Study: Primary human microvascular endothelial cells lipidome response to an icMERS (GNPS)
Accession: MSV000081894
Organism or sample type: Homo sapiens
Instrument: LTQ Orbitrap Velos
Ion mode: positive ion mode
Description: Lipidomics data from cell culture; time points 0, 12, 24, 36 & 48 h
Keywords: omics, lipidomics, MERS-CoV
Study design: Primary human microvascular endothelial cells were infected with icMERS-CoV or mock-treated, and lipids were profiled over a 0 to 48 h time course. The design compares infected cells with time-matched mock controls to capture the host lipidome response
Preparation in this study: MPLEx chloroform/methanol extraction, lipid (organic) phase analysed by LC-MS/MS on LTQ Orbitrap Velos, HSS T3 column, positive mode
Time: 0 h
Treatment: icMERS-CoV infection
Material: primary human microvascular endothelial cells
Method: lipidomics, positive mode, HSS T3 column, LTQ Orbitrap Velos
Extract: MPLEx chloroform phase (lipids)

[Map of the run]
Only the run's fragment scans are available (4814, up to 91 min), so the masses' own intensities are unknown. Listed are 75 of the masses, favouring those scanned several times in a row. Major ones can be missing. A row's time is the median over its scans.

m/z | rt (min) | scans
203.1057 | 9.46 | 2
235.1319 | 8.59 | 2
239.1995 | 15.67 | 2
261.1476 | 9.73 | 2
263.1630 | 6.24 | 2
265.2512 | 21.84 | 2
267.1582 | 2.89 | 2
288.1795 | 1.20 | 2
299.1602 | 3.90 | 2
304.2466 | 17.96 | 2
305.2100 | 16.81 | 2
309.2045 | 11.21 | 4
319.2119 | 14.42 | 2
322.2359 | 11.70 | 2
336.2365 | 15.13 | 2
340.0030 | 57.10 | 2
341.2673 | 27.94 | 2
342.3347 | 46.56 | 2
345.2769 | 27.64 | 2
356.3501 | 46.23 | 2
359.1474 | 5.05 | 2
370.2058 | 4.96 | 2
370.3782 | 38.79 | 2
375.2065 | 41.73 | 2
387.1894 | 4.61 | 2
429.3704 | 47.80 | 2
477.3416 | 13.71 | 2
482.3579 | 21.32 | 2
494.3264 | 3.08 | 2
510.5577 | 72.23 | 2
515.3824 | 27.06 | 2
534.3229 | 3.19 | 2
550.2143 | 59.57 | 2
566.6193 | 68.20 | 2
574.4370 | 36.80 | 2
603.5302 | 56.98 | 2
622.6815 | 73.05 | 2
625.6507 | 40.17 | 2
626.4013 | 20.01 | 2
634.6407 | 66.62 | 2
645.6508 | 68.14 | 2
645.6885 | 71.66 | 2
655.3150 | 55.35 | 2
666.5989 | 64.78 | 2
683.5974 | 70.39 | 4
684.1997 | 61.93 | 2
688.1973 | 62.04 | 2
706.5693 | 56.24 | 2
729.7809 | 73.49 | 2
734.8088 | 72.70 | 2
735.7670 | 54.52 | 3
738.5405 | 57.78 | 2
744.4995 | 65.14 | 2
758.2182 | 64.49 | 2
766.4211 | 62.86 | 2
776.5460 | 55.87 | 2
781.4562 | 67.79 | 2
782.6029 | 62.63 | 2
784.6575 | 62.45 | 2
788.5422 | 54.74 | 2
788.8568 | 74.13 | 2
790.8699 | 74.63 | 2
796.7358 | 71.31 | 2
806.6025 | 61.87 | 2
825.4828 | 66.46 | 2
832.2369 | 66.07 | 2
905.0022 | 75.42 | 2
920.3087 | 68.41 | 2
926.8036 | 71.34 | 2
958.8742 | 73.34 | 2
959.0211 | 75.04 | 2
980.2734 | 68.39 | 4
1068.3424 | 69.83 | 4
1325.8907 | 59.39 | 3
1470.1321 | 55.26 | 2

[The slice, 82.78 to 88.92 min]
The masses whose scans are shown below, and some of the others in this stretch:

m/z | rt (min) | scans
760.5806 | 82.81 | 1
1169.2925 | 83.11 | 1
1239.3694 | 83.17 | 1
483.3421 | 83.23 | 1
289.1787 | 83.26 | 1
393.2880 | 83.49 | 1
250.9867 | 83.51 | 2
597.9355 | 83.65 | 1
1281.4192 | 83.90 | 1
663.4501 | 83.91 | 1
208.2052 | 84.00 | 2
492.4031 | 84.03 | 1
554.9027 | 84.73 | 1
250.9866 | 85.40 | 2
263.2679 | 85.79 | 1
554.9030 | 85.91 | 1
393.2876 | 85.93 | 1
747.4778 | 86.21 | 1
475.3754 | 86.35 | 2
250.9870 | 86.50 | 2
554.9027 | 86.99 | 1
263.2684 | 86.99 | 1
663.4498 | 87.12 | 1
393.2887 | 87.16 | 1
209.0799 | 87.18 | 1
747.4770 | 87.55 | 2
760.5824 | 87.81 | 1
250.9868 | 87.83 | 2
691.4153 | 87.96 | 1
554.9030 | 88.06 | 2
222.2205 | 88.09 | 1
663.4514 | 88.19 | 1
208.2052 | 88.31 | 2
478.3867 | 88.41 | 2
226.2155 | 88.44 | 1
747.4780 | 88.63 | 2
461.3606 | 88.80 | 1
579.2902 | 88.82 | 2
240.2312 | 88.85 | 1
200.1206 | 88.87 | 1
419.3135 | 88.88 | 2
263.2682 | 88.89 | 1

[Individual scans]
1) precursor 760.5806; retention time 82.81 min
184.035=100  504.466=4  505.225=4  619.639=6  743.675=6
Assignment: Ion formula C42H83NO8P+; adduct and structure open.
Peak formulas, by exact mass:
  m/z 184.035 C8H8O5+•

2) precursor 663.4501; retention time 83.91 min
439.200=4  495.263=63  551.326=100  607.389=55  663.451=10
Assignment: Likely Tris(2,4-di-tert-butylphenyl)phosphate, CC(C)(C)c1ccc(OP(=O)(Oc2ccc(C(C)(C)C)cc2C(C)(C)C)Oc2ccc(C(C)(C)C)cc2C(C)(C)C)c(C(C)(C)C)c1 or a close isomer (C42H63O4P, [M+H]+). Likely class: Organic phosphoric acids and derivatives.
Peak formulas, by exact mass:
  m/z 495.263 C30H40O4P+
  m/z 551.326 C34H48O4P+
  m/z 607.389 C38H56O4P+ (loss of C4H8)
  m/z 663.451 C42H64O4P+ (precursor)
Chance of each structure for C42H63O4P [M+H]+:
  Tris(2,4-di-tert-butylphenyl)phosphate, CC(C)(C)c1ccc(OP(=O)(Oc2ccc(C(C)(C)C)cc2C(C)(C)C)Oc2ccc(C(C)(C)C)cc2C(C)(C)C)c(C(C)(C)C)c1: 0.43
  tris(3,5-ditert-butylphenyl) phosphate, CC(C)(C)c1cc(OP(=O)(Oc2cc(C(C)(C)C)cc(C(C)(C)C)c2)Oc2cc(C(C)(C)C)cc(C(C)(C)C)c2)cc(C(C)(C)C)c1: 0.04
  none of these: 0.53

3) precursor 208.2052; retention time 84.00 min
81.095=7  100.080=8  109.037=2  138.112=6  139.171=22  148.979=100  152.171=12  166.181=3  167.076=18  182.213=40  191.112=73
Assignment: Best ion formula, uncertain: C14H26N+. Some main peaks are unassigned, so the spectrum may be mixed.

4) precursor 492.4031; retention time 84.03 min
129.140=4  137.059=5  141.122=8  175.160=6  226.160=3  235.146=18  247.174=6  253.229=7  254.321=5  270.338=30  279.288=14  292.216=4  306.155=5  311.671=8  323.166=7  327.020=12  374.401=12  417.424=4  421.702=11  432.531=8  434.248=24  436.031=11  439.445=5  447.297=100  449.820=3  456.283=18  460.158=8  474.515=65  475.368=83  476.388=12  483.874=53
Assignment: Best ion formula, uncertain: C30H54NO4+. This scan alone may not settle the call.

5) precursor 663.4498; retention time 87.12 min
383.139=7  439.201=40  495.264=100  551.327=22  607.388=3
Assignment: [M+H]+ of Tris(2,4-di-tert-butylphenyl)phosphate (C42H63O4P); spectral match. CC(C)(C)c1ccc(OP(=O)(Oc2ccc(C(C)(C)C)cc2C(C)(C)C)Oc2ccc(C(C)(C)C)cc2C(C)(C)C)c(C(C)(C)C)c1.
Peak formulas, by exact mass:
  m/z 383.139 C22H24O4P+
  m/z 439.201 C26H32O4P+
  m/z 495.264 C30H40O4P+
  m/z 551.327 C34H48O4P+
  m/z 607.388 C38H56O4P+ (loss of C4H8)

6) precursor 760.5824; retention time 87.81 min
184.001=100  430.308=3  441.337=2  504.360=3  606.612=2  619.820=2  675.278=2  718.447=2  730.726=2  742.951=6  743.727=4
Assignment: Best ion formula, uncertain: C42H83NO8P+. This scan alone may not settle the call.

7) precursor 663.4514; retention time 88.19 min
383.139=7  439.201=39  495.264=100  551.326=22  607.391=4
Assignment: Tris(2,4-di-tert-butylphenyl)phosphate, C42H63O4P, [M+H]+, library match (level 2). SMILES CC(C)(C)c1ccc(OP(=O)(Oc2ccc(C(C)(C)C)cc2C(C)(C)C)Oc2ccc(C(C)(C)C)cc2C(C)(C)C)c(C(C)(C)C)c1.
Peak formulas, by exact mass:
  m/z 383.139 C22H24O4P+
  m/z 439.201 C26H32O4P+
  m/z 495.264 C30H40O4P+
  m/z 551.326 C34H48O4P+
  m/z 607.391 C38H56O4P+ (loss of C4H8)

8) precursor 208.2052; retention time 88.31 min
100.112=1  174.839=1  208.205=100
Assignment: Ion formula C14H26N+; adduct and structure open. This scan alone may not settle the call.
Peak formulas, by exact mass:
  m/z 100.112 C6H14N+
  m/z 208.205 C14H26N+ (precursor)

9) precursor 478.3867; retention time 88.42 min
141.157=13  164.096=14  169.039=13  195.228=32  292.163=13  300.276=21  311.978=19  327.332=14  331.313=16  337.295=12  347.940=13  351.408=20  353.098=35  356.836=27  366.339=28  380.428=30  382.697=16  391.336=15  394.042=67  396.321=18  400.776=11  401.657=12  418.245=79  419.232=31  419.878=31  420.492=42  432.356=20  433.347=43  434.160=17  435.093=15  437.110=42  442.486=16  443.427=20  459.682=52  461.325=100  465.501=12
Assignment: Best ion formula, uncertain: C29H52NO4+. This scan alone may not settle the call. Some main peaks are unassigned, so the spectrum may be mixed.

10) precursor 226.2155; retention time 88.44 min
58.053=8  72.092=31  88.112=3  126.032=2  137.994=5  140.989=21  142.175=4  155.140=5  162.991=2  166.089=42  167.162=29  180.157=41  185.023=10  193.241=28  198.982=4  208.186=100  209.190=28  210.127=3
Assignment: Best ion formula, uncertain: C14H28NO+. This ion alone may not settle the call. Some main peaks are unassigned, so the spectrum may be mixed.

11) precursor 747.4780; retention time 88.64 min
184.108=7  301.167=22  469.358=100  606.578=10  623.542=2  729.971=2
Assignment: Best ion formula, uncertain: C44H68NaO8+. This scan alone may not settle the call. Some main peaks are unassigned, so the spectrum may be mixed.

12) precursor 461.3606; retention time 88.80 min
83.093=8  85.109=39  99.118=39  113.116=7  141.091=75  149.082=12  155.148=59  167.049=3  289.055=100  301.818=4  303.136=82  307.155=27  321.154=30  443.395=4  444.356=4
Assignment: Best ion formula, uncertain: C29H49O4+. This ion alone may not settle the call. Some main peaks are unassigned, so the spectrum may be mixed.

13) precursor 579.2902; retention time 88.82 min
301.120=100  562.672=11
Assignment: Best ion formula, uncertain: C32H44NaO8+. This scan alone may not settle the call.

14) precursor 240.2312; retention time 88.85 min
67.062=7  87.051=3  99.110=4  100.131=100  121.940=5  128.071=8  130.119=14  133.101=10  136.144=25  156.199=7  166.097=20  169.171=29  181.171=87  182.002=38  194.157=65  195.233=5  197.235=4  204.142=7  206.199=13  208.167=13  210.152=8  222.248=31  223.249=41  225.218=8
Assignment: Unknown.

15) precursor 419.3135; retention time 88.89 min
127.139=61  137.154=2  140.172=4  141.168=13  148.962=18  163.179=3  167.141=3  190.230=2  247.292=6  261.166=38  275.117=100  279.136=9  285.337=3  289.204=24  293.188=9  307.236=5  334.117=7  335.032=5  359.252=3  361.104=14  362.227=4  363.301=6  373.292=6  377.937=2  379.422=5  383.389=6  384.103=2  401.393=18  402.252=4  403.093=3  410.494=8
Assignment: Best ion formula, uncertain: C26H43O4+. This scan alone may not settle the call. Some main peaks are unassigned, so the spectrum may be mixed.

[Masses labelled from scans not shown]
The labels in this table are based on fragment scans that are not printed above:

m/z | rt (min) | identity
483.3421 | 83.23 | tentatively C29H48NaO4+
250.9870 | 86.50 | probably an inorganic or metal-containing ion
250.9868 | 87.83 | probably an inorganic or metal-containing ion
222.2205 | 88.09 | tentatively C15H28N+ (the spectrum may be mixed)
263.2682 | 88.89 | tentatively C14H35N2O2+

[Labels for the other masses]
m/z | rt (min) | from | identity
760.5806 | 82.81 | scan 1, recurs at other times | C42H83NO8P+ (perhaps background, or a peak's tail)
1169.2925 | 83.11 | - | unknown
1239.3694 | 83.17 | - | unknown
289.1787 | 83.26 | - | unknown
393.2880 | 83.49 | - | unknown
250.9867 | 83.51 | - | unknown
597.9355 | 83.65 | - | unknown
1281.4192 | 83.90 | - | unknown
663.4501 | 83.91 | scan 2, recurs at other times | likely Tris(2,4-di-tert-butylphenyl)phosphate or an isomer, C42H63O4P [M+H]+, usually a lab contaminant (perhaps background, or a peak's tail)
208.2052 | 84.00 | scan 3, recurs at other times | tentatively C14H26N+ (the spectrum may be mixed) (perhaps background, or a peak's tail)
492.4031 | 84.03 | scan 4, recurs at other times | tentatively C30H54NO4+ (perhaps background, or a peak's tail)
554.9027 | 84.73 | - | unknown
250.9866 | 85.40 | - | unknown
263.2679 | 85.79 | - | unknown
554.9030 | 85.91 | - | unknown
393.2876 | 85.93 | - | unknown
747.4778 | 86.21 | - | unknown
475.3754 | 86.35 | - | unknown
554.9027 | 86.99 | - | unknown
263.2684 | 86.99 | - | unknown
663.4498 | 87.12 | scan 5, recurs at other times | putatively Tris(2,4-di-tert-butylphenyl)phosphate, C42H63O4P [M+H]+, usually a lab contaminant (perhaps background, or a peak's tail)
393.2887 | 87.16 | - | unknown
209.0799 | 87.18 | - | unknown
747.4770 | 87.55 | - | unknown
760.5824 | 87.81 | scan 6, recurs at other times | tentatively C42H83NO8P+ (perhaps background, or a peak's tail)
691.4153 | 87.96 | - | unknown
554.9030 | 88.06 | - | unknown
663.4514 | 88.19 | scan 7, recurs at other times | putatively Tris(2,4-di-tert-butylphenyl)phosphate, C42H63O4P [M+H]+, usually a lab contaminant (perhaps background, or a peak's tail)
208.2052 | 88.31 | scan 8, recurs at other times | probably C14H26N+ (perhaps background, or a peak's tail)
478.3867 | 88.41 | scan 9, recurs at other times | tentatively C29H52NO4+ (the spectrum may be mixed) (perhaps background, or a peak's tail)
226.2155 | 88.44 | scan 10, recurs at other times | tentatively C14H28NO+ (the spectrum may be mixed) (perhaps background, or a peak's tail)
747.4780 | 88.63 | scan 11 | tentatively C44H68NaO8+ (the spectrum may be mixed)
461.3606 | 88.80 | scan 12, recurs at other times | tentatively C29H49O4+ (the spectrum may be mixed) (perhaps background, or a peak's tail)
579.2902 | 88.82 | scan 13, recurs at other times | tentatively C32H44NaO8+ (perhaps background, or a peak's tail)
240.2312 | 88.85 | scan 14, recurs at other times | unknown (perhaps background, or a peak's tail)
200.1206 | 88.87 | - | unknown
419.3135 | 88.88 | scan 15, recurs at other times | tentatively C26H43O4+ (the spectrum may be mixed) (perhaps background, or a peak's tail)